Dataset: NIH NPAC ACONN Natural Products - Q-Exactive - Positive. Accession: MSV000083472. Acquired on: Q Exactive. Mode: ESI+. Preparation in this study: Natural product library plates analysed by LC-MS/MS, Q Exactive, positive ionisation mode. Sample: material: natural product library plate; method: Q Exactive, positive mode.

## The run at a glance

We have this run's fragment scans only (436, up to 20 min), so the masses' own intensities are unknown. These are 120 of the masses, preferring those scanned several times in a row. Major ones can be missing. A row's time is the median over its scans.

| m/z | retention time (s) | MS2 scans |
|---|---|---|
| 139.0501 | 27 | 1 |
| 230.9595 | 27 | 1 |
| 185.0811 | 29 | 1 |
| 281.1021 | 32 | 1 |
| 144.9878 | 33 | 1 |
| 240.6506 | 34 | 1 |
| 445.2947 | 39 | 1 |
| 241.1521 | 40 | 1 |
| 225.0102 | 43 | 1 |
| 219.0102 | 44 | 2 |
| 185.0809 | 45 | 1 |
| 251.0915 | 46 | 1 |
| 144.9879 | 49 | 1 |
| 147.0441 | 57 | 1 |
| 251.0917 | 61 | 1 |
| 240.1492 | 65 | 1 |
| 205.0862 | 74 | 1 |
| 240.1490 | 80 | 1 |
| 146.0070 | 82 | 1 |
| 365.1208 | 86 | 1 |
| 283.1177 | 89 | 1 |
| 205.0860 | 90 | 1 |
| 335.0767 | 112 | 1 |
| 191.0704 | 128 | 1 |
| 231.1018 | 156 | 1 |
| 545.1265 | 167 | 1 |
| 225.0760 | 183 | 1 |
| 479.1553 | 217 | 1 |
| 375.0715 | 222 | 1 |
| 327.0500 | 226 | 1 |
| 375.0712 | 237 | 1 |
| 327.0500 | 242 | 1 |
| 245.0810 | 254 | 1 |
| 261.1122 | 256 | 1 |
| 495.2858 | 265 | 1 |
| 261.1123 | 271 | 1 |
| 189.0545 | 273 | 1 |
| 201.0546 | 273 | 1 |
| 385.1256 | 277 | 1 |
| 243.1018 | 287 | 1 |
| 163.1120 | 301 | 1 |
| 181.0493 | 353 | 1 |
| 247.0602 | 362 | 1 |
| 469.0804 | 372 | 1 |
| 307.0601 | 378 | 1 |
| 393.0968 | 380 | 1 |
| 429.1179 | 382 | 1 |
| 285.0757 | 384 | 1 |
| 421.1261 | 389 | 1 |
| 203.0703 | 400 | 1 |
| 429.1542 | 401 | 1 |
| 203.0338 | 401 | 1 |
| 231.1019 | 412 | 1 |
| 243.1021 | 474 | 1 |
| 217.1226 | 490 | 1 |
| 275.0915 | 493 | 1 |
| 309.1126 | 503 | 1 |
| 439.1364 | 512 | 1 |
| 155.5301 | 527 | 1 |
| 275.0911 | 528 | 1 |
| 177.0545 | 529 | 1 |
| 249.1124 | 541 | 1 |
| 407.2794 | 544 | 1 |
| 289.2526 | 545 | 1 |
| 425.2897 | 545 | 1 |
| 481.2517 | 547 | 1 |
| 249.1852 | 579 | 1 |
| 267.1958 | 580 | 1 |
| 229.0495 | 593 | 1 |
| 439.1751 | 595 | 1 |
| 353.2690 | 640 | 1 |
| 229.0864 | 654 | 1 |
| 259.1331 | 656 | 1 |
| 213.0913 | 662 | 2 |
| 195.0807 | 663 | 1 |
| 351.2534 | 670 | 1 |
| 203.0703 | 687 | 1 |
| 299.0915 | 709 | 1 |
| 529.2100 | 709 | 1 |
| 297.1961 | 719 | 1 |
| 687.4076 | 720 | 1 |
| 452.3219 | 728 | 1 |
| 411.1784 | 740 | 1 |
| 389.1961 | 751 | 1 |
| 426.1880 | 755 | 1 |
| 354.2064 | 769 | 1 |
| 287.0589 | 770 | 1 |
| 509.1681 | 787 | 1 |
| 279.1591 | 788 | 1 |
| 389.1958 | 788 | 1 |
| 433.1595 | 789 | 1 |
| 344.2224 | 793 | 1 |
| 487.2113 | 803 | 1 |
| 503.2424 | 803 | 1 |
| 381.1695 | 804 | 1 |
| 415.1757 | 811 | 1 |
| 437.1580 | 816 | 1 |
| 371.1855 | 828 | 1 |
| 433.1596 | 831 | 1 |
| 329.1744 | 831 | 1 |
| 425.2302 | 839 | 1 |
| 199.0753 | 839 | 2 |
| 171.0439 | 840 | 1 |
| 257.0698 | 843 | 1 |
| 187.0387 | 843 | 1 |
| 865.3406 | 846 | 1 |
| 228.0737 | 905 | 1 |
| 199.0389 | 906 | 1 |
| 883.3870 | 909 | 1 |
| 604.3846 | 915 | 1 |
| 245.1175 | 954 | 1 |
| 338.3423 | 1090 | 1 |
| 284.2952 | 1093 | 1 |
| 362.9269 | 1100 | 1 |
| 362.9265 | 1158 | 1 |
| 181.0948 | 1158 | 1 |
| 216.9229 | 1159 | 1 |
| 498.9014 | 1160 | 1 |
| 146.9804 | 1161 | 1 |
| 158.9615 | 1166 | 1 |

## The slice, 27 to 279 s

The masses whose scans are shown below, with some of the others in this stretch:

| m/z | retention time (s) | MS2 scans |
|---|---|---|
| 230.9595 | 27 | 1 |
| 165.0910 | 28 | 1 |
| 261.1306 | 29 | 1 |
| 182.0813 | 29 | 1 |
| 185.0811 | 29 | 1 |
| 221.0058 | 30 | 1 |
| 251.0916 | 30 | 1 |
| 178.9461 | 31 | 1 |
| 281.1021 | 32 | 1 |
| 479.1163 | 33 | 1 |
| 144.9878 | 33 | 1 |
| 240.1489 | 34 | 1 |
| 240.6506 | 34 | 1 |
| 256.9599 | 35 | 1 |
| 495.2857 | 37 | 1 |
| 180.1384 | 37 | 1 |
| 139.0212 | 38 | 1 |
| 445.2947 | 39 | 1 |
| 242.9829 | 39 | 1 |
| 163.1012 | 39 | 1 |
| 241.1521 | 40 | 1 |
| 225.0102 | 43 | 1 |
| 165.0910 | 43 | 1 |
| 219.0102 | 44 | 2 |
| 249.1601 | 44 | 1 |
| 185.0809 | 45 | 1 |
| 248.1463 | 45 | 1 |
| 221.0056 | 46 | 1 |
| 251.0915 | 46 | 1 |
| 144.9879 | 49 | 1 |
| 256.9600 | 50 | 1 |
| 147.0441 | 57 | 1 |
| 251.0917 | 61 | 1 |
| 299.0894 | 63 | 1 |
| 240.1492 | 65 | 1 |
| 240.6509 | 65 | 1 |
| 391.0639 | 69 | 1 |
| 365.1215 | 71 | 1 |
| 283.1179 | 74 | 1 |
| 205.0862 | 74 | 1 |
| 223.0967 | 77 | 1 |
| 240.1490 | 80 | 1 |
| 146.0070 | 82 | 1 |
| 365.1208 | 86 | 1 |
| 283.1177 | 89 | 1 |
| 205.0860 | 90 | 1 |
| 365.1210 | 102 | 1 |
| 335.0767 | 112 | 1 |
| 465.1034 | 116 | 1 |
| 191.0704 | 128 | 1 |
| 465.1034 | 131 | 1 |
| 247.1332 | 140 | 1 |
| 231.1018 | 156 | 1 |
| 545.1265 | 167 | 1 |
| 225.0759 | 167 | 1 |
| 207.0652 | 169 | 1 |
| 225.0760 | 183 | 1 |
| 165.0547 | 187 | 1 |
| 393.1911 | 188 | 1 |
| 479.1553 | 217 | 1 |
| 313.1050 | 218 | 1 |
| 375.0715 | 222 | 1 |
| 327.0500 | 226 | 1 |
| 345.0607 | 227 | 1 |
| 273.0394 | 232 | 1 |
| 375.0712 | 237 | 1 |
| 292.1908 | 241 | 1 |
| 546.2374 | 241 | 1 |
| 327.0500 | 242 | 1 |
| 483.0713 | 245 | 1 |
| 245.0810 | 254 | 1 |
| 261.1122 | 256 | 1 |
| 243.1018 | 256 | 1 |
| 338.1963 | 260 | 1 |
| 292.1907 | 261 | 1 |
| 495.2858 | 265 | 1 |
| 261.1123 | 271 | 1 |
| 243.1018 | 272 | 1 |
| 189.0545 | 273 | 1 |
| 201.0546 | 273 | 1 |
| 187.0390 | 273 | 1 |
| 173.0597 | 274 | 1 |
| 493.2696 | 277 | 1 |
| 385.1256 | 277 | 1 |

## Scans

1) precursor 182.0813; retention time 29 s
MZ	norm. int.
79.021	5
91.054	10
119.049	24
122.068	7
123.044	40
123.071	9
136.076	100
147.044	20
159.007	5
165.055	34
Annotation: [M+H]+, C9H11NO3, NC(Cc1ccc(O)cc1)C(=O)O, Tyrosine [level 2].
Assigned peaks: 91.054: C7H7+ (C2H5NO3 lost); 119.049: C8H7O+ (CH5NO2 lost); 123.044: C7H7O2+ (C2H5NO lost); 136.076: C8H10NO+ (CH2O2 lost); 147.044: C9H7O2+ (H2O + NH3 lost); 165.055: C9H9O3+ (NH3 lost)

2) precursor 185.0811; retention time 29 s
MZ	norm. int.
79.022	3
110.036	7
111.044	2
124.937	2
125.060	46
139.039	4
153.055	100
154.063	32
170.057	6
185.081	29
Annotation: Putatively 3,4,5-Trimethoxyphenol (C9H12O4, [M+H]+): COc1cc(O)cc(OC)c1OC.
Assigned peaks: 111.044: C6H7O2+ (C3H6O2 lost); 125.060: C7H9O2+ (C2H4O2 lost); 139.039: C7H7O3+ (C2H6O lost); 153.055: C8H9O3+ (CH4O lost); 154.063: C8H10O3+•; 185.081: C9H13O4+ (precursor)

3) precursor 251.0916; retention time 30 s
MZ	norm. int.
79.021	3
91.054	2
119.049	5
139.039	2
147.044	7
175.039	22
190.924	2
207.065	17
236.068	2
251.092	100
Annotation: Ion formula C13H15O5+; adduct and structure open. (p = 1.00).
Assigned peaks: 91.054: C7H7+; 119.049: C8H7O+; 139.039: C7H7O3+; 147.044: C9H7O2+; 175.039: C10H7O3+ (C3H8O2 lost); 207.065: C11H11O4+ (C2H4O lost); 251.092: C13H15O5+ (precursor)

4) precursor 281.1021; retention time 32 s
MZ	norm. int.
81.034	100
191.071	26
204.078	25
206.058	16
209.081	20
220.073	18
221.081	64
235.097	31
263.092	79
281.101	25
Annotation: Ion formula C14H17O6+; adduct and structure open. (p = 0.99).
Assigned peaks: 81.034: C5H5O+; 191.071: C11H11O3+ (C3H6O3 lost); 204.078: C12H12O3+•; 206.058: C11H10O4+•; 209.081: C11H13O4+ (C3H4O2 lost); 220.073: C12H12O4+•; 221.081: C12H13O4+ (C2H4O2 lost); 235.097: C13H15O4+ (CH2O2 lost); 263.092: C14H15O5+ (H2O lost); 281.101: C14H17O6+ (precursor)

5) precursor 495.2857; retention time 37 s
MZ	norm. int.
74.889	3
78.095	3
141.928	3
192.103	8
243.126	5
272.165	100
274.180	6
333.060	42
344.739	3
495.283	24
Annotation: Ion formula probably C29H39N2O5+. (p = 0.83).
Assigned peaks: 192.103: C11H14NO2+; 272.165: C17H22NO2+; 274.180: C17H24NO2+; 495.283: C29H39N2O5+ (precursor)

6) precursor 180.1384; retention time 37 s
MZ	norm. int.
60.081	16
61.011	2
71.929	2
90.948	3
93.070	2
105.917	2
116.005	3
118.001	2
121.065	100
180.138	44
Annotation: Likely Candicine, C[N+](C)(C)CCc1ccc(O)cc1 (C11H18NO, [M]+). (p = 0.88).
Ranked candidates for C11H18NO [M]+: Candicine, C[N+](C)(C)CCc1ccc(O)cc1, p=88%; something else, p=12%
Assigned peaks: 60.081: C3H10N+ protonated trimethylamine; 121.065: C8H9O+ (piece *CCc1ccc(O)cc1); 180.138: C11H18NO+ (precursor)

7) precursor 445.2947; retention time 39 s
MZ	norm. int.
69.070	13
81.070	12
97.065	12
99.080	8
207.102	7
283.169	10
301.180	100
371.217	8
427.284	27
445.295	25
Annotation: Ion formula C27H41O5+; adduct and structure open. (p = 1.00).
Assigned peaks: 69.070: C5H9+; 81.070: C6H9+; 97.065: C6H9O+; 99.080: C6H11O+; 207.102: C12H15O3+; 283.169: C19H23O2+; 301.180: C19H25O3+; 427.284: C27H39O4+ (H2O lost); 445.295: C27H41O5+ (precursor)

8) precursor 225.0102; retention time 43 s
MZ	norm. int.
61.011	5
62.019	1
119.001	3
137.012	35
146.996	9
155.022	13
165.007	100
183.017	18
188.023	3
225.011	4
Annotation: Ion formula probably C7H10KN2O2S+. (p = 0.85).
Assigned peaks: 61.011: C2H5S+; 137.012: C4H6KN2O+ (C3H4OS lost); 146.996: C5H4KN2O+ (C2H6OS lost); 155.022: C4H8KN2O2+ (C3H2S lost); 165.007: C5H6KN2O2+ (C2H4S lost); 225.011: C7H10KN2O2S+ (precursor)

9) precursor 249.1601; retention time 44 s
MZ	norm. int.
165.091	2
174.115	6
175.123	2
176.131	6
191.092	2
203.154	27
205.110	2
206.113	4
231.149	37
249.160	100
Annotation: Likely formula C14H20N2O2 ([M+H]+, ion C14H21N2O2+). (p = 0.96).
Ranked candidates for C14H20N2O2 [M+H]+: 2-(5-amino-2-piperidin-1-ylphenyl)propanoic acid, CC(C(=O)O)c1cc(N)ccc1N1CCCCC1, p=6%; 3-(4-cyclohexylpyrimidin-2-yl)-2-methylpropanoic acid, CC(Cc1nccc(C2CCCCC2)n1)C(=O)O, p=5%; something else, p=89%
Assigned peaks: 165.091: C10H13O2+ (C4H8N2 lost); 174.115: C11H14N2+•; 175.123: C11H15N2+ (C3H6O2 lost); 176.131: C11H16N2+•; 203.154: C13H19N2+ (CH2O2 lost); 231.149: C14H19N2O+ (H2O lost); 249.160: C14H21N2O2+ (precursor)

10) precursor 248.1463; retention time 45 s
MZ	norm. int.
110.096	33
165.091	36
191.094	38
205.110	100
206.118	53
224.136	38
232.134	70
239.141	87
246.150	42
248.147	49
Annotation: By mass alone: 110.096 C7H12N+. Formula: undetermined. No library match.

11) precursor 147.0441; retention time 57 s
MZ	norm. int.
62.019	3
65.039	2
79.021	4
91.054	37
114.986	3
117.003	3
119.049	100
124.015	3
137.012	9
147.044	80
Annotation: Ion formula C9H7O2+; adduct and structure open. (p = 1.00).
Assigned peaks: 91.054: C7H7+ (C2O2 lost); 119.049: C8H7O+ (CO lost); 147.044: C9H7O2+ (precursor)

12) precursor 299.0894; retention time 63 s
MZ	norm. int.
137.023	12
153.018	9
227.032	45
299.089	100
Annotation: Likely formula C15H16O5 ([M+Na]+, ion C15H16NaO5+). (p = 0.71).
Assigned peaks: 137.023: C7H5O3+; 153.018: C7H5O4+; 227.032: C11H8NaO4+ (C4H8O lost); 299.089: C15H16NaO5+ (precursor)

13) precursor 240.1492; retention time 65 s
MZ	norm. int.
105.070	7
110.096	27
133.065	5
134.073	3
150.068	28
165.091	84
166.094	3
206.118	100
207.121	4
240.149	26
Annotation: By mass alone: 105.070 C8H9+. Formula: undetermined. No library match.

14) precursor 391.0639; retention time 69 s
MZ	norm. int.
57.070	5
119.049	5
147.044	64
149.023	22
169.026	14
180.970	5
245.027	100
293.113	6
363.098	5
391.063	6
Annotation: [M+Na]+ of C16H16O10; probably COC(=O)C(O)(CC(=O)O)C(OC(=O)C=Cc1ccc(O)cc1)C(=O)O or a near isomer. (p = 0.79).
Ranked candidates for C16H16O10 [M+Na]+: COC(=O)C(O)(CC(=O)O)C(OC(=O)C=Cc1ccc(O)cc1)C(=O)O, p=26%; something else, p=74%
Assigned peaks: 57.070: C4H9+; 119.049: C8H7O+; 147.044: C9H7O2+; 149.023: C8H5O3+; 169.026: C9H6NaO2+; 245.027: C7H10NaO8+; 391.063: C16H16NaO10+ (precursor)

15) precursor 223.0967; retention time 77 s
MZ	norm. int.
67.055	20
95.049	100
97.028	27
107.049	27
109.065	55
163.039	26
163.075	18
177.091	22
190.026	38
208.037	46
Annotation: Likely formula C12H14O4 ([M+H]+, ion C12H15O4+). (p = 0.82).
Assigned peaks: 67.055: C5H7+; 95.049: C6H7O+; 97.028: C5H5O2+; 107.049: C7H7O+; 109.065: C7H9O+; 163.039: C9H7O3+ (C3H8O lost); 163.075: C10H11O2+ (C2H4O2 lost); 177.091: C11H13O2+ (CH2O2 lost)

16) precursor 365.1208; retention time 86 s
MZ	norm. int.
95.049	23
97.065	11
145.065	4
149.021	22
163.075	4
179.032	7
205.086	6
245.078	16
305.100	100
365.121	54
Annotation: [M+Na]+, C16H22O8, CC(=O)OC(C)C(C=CC(O)C(O)C1CC=CC(=O)O1)OC(C)=O, [(E)-3-acetyloxy-6,7-dihydroxy-7-(6-oxo-2,3-dihydropyran-2-yl)hept-4-en-2-yl] acetate [level 2] Isomers are not excluded.
Assigned peaks: 95.049: C6H7O+; 97.065: C6H9O+; 145.065: C10H9O+; 149.021: C6H6NaO3+; 163.075: C10H11O2+; 179.032: C7H8NaO4+; 205.086: C12H13O3+; 245.078: C12H14NaO4+; 305.100: C14H18NaO6+ (C2H4O2 lost); 365.121: C16H22NaO8+ (precursor)

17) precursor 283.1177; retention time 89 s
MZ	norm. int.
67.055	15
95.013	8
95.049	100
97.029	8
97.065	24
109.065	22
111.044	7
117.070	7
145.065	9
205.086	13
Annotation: Likely formula C14H18O6 ([M+H]+, ion C14H19O6+). (p = 0.94).
Assigned peaks: 67.055: C5H7+; 95.013: C5H3O2+; 95.049: C6H7O+; 97.029: C5H5O2+; 97.065: C6H9O+; 109.065: C7H9O+; 111.044: C6H7O2+; 117.070: C9H9+; 145.065: C10H9O+; 205.086: C12H13O3+ (C2H6O3 lost)

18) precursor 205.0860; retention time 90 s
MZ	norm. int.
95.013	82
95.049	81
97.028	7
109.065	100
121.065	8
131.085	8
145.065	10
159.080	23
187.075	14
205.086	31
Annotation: Ion formula C12H13O3+; adduct and structure open. (p = 0.99).
Assigned peaks: 95.013: C5H3O2+; 95.049: C6H7O+; 97.028: C5H5O2+; 109.065: C7H9O+ (C5H4O2 lost); 121.065: C8H9O+ (C4H4O2 lost); 131.085: C10H11+ (C2H2O3 lost); 145.065: C10H9O+ (C2H4O2 lost); 159.080: C11H11O+ (CH2O2 lost); 187.075: C12H11O2+ (H2O lost); 205.086: C12H13O3+ (precursor)

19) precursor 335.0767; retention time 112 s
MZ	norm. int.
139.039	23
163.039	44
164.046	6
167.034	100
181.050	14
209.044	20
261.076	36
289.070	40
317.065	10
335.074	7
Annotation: [M+H]+ of C16H14O8; a weak lead is Cc1c(O)cc2c(c1O)C(=O)C(O)C(c1cc(O)c(O)c(O)c1)O2 or something close to it. (p = 0.61).
Ranked candidates for C16H14O8 [M+H]+: Cc1c(O)cc2c(c1O)C(=O)C(O)C(c1cc(O)c(O)c(O)c1)O2, p=26%; COc1cc(O)c2c(c1)OC(c1cc(O)c(O)c(O)c1)C(O)C2=O, p=5%; something else, p=69%
Assigned peaks: 139.039: C7H7O3+; 163.039: C9H7O3+; 167.034: C8H7O4+; 181.050: C9H9O4+; 209.044: C10H9O5+; 261.076: C14H13O5+ (C2H2O3 lost); 289.070: C15H13O6+ (CH2O2 lost); 317.065: C16H13O7+ (H2O lost); 335.074: C16H15O8+ (precursor)

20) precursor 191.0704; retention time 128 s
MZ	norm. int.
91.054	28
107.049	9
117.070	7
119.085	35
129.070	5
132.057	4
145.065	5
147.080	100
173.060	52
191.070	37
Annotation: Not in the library, but it fragments like 5-Methylmellein (Cc1ccc(O)c2c1CC(C)OC2=O) offset by -2.0157 = -H2. So [M+H]+ of C11H10O3. Probably two fewer hydrogens (one more ring or double bond); the site is not known. The formula is firmer than the structure.
Assigned peaks: 91.054: C7H7+; 107.049: C7H7O+ (C4H4O2 lost); 117.070: C9H9+ (C2H2O3 lost); 119.085: C9H11+ (C2O3 lost); 129.070: C10H9+ (CH2O3 lost); 145.065: C10H9O+ (CH2O2 lost); 147.080: C10H11O+ (CO2 lost); 173.060: C11H9O2+ (H2O lost); 191.070: C11H11O3+ (precursor)

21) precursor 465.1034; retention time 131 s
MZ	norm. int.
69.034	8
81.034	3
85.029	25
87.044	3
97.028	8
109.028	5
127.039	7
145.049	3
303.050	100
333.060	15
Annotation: Ion formula C21H21O12+; adduct and structure open. (p = 1.00). Likely class: Flavonoids.
Assigned peaks: 69.034: C4H5O+; 85.029: C4H5O2+; 97.028: C5H5O2+; 109.028: C6H5O2+; 127.039: C6H7O3+; 303.050: C15H11O7+; 333.060: C16H13O8+

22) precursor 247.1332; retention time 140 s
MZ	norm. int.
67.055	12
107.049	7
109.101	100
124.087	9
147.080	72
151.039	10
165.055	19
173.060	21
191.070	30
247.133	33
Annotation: Ion formula C15H19O3+; adduct and structure open. (p = 1.00).
Assigned peaks: 67.055: C5H7+; 107.049: C7H7O+; 109.101: C8H13+; 147.080: C10H11O+; 151.039: C8H7O3+ (C7H12 lost); 165.055: C9H9O3+ (C6H10 lost); 173.060: C11H9O2+ (C4H10O lost); 191.070: C11H11O3+ (C4H8 lost); 247.133: C15H19O3+ (precursor)

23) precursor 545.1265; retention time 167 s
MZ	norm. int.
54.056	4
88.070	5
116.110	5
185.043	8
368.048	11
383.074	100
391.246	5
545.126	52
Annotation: [M+Na]+ of C24H26O13; a weak lead is Iridin, COc1cc(-c2coc3cc(OC4OC(CO)C(O)C(O)C4O)c(OC)c(O)c3c2=O)cc(O)c1OC or something close to it. (p = 0.66).
Ranked candidates for C24H26O13 [M+Na]+: Iridin, COc1cc(-c2coc3cc(OC4OC(CO)C(O)C(O)C4O)c(OC)c(O)c3c2=O)cc(O)c1OC, p=48%; Centaurein, COc1ccc(-c2oc3cc(OC4OC(CO)C(O)C(O)C4O)c(OC)c(O)c3c(=O)c2OC)cc1O, p=6%; COc1cc(OC)c(-c2coc3cc(OC4OC(CO)C(O)C(O)C4O)c(OC)c(O)c3c2=O)cc1O, p=5%; Tridaxidone, COc1ccc(-c2oc3cc(OC4OC(CO)C(O)C(O)C4O)c(OC)c(O)c3c(=O)c2OC)c(O)c1, p=3%; something else, p=38%
Assigned peaks: 185.043: C6H10NaO5+; 383.074: C18H16NaO8+; 545.126: C24H26NaO13+ (precursor)

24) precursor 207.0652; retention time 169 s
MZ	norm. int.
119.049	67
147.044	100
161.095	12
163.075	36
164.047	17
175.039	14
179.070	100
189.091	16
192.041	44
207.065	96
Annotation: Ion formula C11H11O4+; adduct and structure open. (p = 1.00).
Assigned peaks: 119.049: C8H7O+ (C3H4O3 lost); 147.044: C9H7O2+ (C2H4O2 lost); 163.075: C10H11O2+ (CO2 lost); 164.047: C9H8O3+•; 175.039: C10H7O3+ (CH4O lost); 179.070: C10H11O3+ (CO lost); 192.041: C10H8O4+•; 207.065: C11H11O4+ (precursor)

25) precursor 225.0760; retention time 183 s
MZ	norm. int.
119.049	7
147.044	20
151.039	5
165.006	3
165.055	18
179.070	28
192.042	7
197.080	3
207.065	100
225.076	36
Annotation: Likely formula C11H12O5 ([M+H]+, ion C11H13O5+). (p = 1.00). Likely class: Benzopyrans.
Assigned peaks: 119.049: C8H7O+; 147.044: C9H7O2+ (C2H6O3 lost); 151.039: C8H7O3+ (C3H6O2 lost); 165.055: C9H9O3+ (C2H4O2 lost); 179.070: C10H11O3+ (CH2O2 lost); 207.065: C11H11O4+ (H2O lost); 225.076: C11H13O5+ (precursor)

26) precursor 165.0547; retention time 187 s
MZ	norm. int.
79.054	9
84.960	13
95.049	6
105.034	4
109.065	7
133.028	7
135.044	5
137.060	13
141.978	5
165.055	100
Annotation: Ion formula C9H9O3+; adduct and structure open. (p = 1.00).
Assigned peaks: 79.054: C6H7+ (C3H2O3 lost); 95.049: C6H7O+ (C3H2O2 lost); 105.034: C7H5O+ (C2H4O2 lost); 109.065: C7H9O+ (C2O2 lost); 133.028: C8H5O2+ (CH4O lost); 135.044: C8H7O2+ (CH2O lost); 137.060: C8H9O2+ (CO lost); 165.055: C9H9O3+ (precursor)

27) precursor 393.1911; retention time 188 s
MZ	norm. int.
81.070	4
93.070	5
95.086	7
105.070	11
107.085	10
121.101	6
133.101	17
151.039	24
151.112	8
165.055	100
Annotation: Ion formula probably C21H29O7+. (p = 0.89).
Assigned peaks: 81.070: C6H9+; 93.070: C7H9+; 95.086: C7H11+; 105.070: C8H9+; 107.085: C8H11+; 121.101: C9H13+; 133.101: C10H13+; 151.039: C8H7O3+; 151.112: C10H15O+; 165.055: C9H9O3+

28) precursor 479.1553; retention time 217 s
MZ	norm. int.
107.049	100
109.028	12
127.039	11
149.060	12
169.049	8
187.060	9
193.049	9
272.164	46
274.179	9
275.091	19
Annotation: [M+H]+ of C23H26O11; probably CC(=O)OCC1OC(Oc2cc(O)cc(O)c2C(=O)CCc2ccc(O)cc2)C(O)C(O)C1O or a near isomer. (p = 0.84).
Ranked candidates for C23H26O11 [M+H]+: CC(=O)OCC1OC(Oc2cc(O)cc(O)c2C(=O)CCc2ccc(O)cc2)C(O)C(O)C1O, p=35%; CC(=O)OCC1OC(Oc2cc(O)c(C(=O)CCc3ccc(O)cc3)c(O)c2)C(O)C(O)C1O, p=23%; something else, p=42%
Assigned peaks: 107.049: C7H7O+; 109.028: C6H5O2+; 127.039: C6H7O3+; 149.060: C9H9O2+; 169.049: C8H9O4+; 187.060: C8H11O5+; 193.049: C10H9O4+; 275.091: C15H15O5+

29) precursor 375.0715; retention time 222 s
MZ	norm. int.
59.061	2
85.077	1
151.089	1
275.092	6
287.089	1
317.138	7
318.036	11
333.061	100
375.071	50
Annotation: Precursor loses C2H2O to 333.061. Ranked ion formulas (unconfirmed): C16H15ClF3N2O3+, score 0.17. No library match.

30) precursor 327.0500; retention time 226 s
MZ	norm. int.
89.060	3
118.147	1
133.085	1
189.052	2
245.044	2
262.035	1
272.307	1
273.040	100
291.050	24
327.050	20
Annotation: Ion formula C17H11O7+; adduct and structure open. Another ion of the same compound would help confirm this. (p = 0.96).
Assigned peaks: 273.040: C14H9O6+ (C3H2O lost); 327.050: C17H11O7+ (precursor)

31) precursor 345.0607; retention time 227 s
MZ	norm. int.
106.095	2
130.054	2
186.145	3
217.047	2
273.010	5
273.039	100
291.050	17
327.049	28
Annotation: Ion formula C17H13O8+; adduct and structure open. (p = 0.99).
Assigned peaks: 273.039: C14H9O6+ (C3H4O2 lost); 291.050: C14H11O7+ (C3H2O lost); 327.049: C17H11O7+ (H2O lost)

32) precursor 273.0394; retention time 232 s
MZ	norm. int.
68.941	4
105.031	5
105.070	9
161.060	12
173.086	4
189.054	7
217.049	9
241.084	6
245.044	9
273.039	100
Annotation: Ion formula C14H9O6+; adduct and structure open.

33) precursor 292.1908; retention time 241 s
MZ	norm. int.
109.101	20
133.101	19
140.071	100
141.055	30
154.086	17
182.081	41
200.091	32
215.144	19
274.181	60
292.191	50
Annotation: Ion formula probably C17H26NO3+. (p = 0.83).
Ranked candidates for C17H25NO3 [M+H]+: CC=CC(C)=CC(C)C(=O)CCCC1CC(=O)NC(=O)C1 (in silico), p=12%; something else, p=88%
Assigned peaks: 109.101: C8H13+; 133.101: C10H13+; 140.071: C7H10NO2+; 141.055: C7H9O3+; 154.086: C8H12NO2+; 182.081: C9H12NO3+; 215.144: C15H19O+ (C2H7NO2 lost); 274.181: C17H24NO2+ (H2O lost); 292.191: C17H26NO3+ (precursor)

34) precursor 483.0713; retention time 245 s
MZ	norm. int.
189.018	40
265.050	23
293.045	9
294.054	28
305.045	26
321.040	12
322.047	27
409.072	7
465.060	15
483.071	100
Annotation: Precursor loses H2O to 465.060, C2H2O3 to 409.072. Formula: undetermined. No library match.

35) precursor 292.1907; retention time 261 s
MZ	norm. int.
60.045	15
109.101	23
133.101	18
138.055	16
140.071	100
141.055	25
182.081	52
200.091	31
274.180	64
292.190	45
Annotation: Ion formula probably C17H26NO3+. (p = 0.83).
Ranked candidates for C17H25NO3 [M+H]+: CC=CC(C)=CC(C)C(=O)CCCC1CC(=O)NC(=O)C1 (in silico), p=12%; something else, p=88%
Assigned peaks: 60.045: C2H6NO+; 109.101: C8H13+; 133.101: C10H13+; 138.055: C7H8NO2+; 140.071: C7H10NO2+; 141.055: C7H9O3+; 182.081: C9H12NO3+; 274.180: C17H24NO2+ (H2O lost); 292.190: C17H26NO3+ (precursor)

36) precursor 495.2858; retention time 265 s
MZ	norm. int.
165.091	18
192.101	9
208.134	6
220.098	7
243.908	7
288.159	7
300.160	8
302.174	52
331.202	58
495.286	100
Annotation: Ion formula C29H39N2O5+; adduct and structure open. (p = 0.98).
Assigned peaks: 165.091: C10H13O2+; 192.101: C11H14NO2+; 208.134: C12H18NO2+; 288.159: C17H22NO3+; 300.160: C18H22NO3+; 302.174: C18H24NO3+; 331.202: C19H27N2O3+; 495.286: C29H39N2O5+ (precursor)

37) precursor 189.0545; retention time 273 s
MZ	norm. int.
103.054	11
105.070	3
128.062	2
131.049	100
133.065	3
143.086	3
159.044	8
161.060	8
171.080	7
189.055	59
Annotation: Ion formula C11H9O3+; adduct and structure open. (p = 1.00).
Assigned peaks: 103.054: C8H7+ (C3H2O3 lost); 131.049: C9H7O+ (C2H2O2 lost); 159.044: C10H7O2+ (CH2O lost); 161.060: C10H9O2+ (CO lost); 189.055: C11H9O3+ (precursor)

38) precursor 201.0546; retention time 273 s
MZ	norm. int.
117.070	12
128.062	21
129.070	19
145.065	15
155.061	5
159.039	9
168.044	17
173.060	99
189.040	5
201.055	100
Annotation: Ion formula C12H9O3+; adduct and structure open. (p = 1.00).
Assigned peaks: 117.070: C9H9+ (C3O3 lost); 128.062: C10H8+•; 129.070: C10H9+ (C2O3 lost); 145.065: C10H9O+ (C2O2 lost); 173.060: C11H9O2+ (CO lost); 201.055: C12H9O3+ (precursor)

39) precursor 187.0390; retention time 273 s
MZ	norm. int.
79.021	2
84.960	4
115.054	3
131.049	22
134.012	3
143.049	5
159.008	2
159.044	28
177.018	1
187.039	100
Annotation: Ion formula C11H7O3+; adduct and structure open. (p = 1.00). Likely class: Coumarins and derivatives.
Assigned peaks: 115.054: C9H7+ (C2O3 lost); 131.049: C9H7O+ (C2O2 lost); 143.049: C10H7O+ (CO2 lost); 159.044: C10H7O2+ (CO lost); 187.039: C11H7O3+ (precursor)

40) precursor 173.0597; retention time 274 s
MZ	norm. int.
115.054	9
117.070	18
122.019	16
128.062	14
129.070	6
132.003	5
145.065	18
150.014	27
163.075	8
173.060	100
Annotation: Ion formula C11H9O2+; adduct and structure open. (p = 1.00).
Assigned peaks: 115.054: C9H7+ (C2H2O2 lost); 117.070: C9H9+ (C2O2 lost); 128.062: C10H8+•; 129.070: C10H9+ (CO2 lost); 145.065: C10H9O+ (CO lost); 173.060: C11H9O2+ (precursor)

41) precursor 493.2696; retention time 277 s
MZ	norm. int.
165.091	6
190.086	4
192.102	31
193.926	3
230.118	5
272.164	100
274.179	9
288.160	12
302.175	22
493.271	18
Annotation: Likely formula C29H36N2O5 ([M+H]+, ion C29H37N2O5+). (p = 0.90).
Ranked candidates for C29H36N2O5 [M+H]+: CCC1CN2CCc3cc(OC)c(OC)cc3C2CC1Cc1nccc2c(O)c(OC)c(OC)cc12 (in silico), p=5%; CCC1CN2CCc3cc(OC)c(OC)cc3C2CC1Cc1nccc2cc(OC)c(OC)c(O)c12 (in silico), p=5%; something else, p=90%
Assigned peaks: 165.091: C10H13O2+; 190.086: C11H12NO2+; 192.102: C11H14NO2+; 230.118: C14H16NO2+; 272.164: C17H22NO2+; 288.160: C17H22NO3+; 302.175: C18H24NO3+; 493.271: C29H37N2O5+ (precursor)

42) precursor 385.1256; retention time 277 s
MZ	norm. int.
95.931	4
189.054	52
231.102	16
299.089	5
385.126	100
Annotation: Ion formula probably C19H22NaO7+. (p = 0.90).
Assigned peaks: 189.054: C11H9O3+; 231.102: C14H15O3+; 299.089: C15H16NaO5+ (C4H6O2 lost); 385.126: C19H22NaO7+ (precursor)

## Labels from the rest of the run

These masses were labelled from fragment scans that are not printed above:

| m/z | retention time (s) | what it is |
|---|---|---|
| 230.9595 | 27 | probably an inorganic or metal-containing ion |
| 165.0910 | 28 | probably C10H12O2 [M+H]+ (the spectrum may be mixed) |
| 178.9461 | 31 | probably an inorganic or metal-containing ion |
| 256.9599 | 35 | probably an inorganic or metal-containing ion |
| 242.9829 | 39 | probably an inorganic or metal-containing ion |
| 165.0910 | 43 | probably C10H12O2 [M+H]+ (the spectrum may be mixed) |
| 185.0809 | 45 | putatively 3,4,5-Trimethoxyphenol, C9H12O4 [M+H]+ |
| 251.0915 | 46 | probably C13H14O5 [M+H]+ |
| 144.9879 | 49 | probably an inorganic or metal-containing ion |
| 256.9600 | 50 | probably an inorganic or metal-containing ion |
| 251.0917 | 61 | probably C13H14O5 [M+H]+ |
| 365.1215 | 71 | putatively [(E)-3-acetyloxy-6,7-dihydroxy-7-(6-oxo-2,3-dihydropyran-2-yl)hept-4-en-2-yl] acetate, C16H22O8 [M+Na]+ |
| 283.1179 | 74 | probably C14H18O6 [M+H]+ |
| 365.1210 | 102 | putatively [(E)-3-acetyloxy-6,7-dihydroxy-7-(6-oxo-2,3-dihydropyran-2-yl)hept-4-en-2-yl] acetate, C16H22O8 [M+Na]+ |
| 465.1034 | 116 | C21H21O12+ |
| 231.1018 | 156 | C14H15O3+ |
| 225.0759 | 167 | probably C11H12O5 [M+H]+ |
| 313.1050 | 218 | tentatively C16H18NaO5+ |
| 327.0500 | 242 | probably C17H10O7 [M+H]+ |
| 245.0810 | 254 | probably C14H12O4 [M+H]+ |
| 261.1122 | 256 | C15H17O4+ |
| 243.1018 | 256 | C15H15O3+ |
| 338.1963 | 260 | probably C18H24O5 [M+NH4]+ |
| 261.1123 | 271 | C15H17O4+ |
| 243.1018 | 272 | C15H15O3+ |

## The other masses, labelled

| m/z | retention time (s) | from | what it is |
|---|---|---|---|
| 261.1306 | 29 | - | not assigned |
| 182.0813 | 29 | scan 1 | putatively Tyrosine, C9H11NO3 [M+H]+ |
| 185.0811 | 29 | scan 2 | putatively 3,4,5-Trimethoxyphenol, C9H12O4 [M+H]+ |
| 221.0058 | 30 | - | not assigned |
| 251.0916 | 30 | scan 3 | C13H15O5+ |
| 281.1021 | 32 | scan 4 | C14H17O6+ |
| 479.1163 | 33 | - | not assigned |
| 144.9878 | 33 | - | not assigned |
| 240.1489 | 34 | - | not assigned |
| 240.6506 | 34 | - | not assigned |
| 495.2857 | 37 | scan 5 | tentatively C29H39N2O5+ |
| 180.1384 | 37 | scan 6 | likely Candicine, C11H18NO [M]+ |
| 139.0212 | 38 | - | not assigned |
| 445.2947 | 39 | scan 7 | C27H41O5+ |
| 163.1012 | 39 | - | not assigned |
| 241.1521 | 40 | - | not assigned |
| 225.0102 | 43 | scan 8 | tentatively C7H10KN2O2S+ |
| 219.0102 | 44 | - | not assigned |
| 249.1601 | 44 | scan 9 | probably C14H20N2O2 [M+H]+ |
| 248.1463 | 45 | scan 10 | not assigned |
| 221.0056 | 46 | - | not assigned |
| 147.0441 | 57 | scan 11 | C9H7O2+ |
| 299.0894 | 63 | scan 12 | probably C15H16O5 [M+Na]+ |
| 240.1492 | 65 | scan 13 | not assigned |
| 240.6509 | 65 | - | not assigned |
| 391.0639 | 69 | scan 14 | likely COC(=O)C(O)(CC(=O)O)C(OC(=O)C=Cc1ccc(O)cc1)C(=O)O or an isomer, C16H16O10 [M+Na]+ |
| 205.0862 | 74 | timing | probably [M+H-H2O]+ of the molecule that gives 223.0967 (C12H14O4) |
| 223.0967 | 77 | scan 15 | probably C12H14O4 [M+H]+ |
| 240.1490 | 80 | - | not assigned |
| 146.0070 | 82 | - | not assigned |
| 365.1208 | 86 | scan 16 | putatively [(E)-3-acetyloxy-6,7-dihydroxy-7-(6-oxo-2,3-dihydropyran-2-yl)hept-4-en-2-yl] acetate, C16H22O8 [M+Na]+ |
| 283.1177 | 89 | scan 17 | probably C14H18O6 [M+H]+ |
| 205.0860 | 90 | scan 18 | C12H13O3+ |
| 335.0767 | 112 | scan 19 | tentatively Cc1c(O)cc2c(c1O)C(=O)C(O)C(c1cc(O)c(O)c(O)c1)O2 or an isomer, C16H14O8 [M+H]+ |
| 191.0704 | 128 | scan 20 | probably C11H10O3 [M+H]+ |
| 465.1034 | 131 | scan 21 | C21H21O12+ |
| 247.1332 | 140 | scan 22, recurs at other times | C15H19O3+ (perhaps background, or a peak's tail) |
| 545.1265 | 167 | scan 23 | tentatively Iridin or an isomer, C24H26O13 [M+Na]+ |
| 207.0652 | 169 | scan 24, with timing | probably [M+H-H2O]+ of the molecule that gives 225.0759 (C11H12O5) |
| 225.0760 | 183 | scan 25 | probably C11H12O5 [M+H]+ |
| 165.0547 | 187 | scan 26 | C9H9O3+ |
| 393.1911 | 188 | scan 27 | tentatively C21H29O7+ |
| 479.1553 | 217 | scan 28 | likely CC(=O)OCC1OC(Oc2cc(O)cc(O)c2C(=O)CCc2ccc(O)cc2)C(O)C(O)C1O or an isomer, C23H26O11 [M+H]+ |
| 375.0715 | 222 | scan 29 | not assigned |
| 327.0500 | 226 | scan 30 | probably C17H11O7+ |
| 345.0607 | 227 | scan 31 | C17H13O8+ |
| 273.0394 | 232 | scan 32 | probably C14H9O6+ |
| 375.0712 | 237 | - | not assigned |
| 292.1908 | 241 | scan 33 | tentatively C17H26NO3+ |
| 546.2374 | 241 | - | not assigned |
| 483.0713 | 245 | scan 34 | not assigned |
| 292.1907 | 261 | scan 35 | tentatively C17H26NO3+ |
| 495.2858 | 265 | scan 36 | C29H39N2O5+ |
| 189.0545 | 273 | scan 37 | C11H9O3+ |
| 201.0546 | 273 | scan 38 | C12H9O3+ |
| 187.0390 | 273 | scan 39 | C11H7O3+ |
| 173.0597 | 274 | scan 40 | C11H9O2+ |
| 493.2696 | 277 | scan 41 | probably C29H36N2O5 [M+H]+ |
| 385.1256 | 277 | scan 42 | tentatively C19H22NaO7+ |

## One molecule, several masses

- At 77 s, 2 masses probably come from one molecule, C12H14O4: 223.0967 [M+H]+ and 205.0862 [M+H-H2O]+.
- At 167 s, 2 masses probably come from one molecule, C11H12O5: 225.0759 [M+H]+ and 207.0652 [M+H-H2O]+.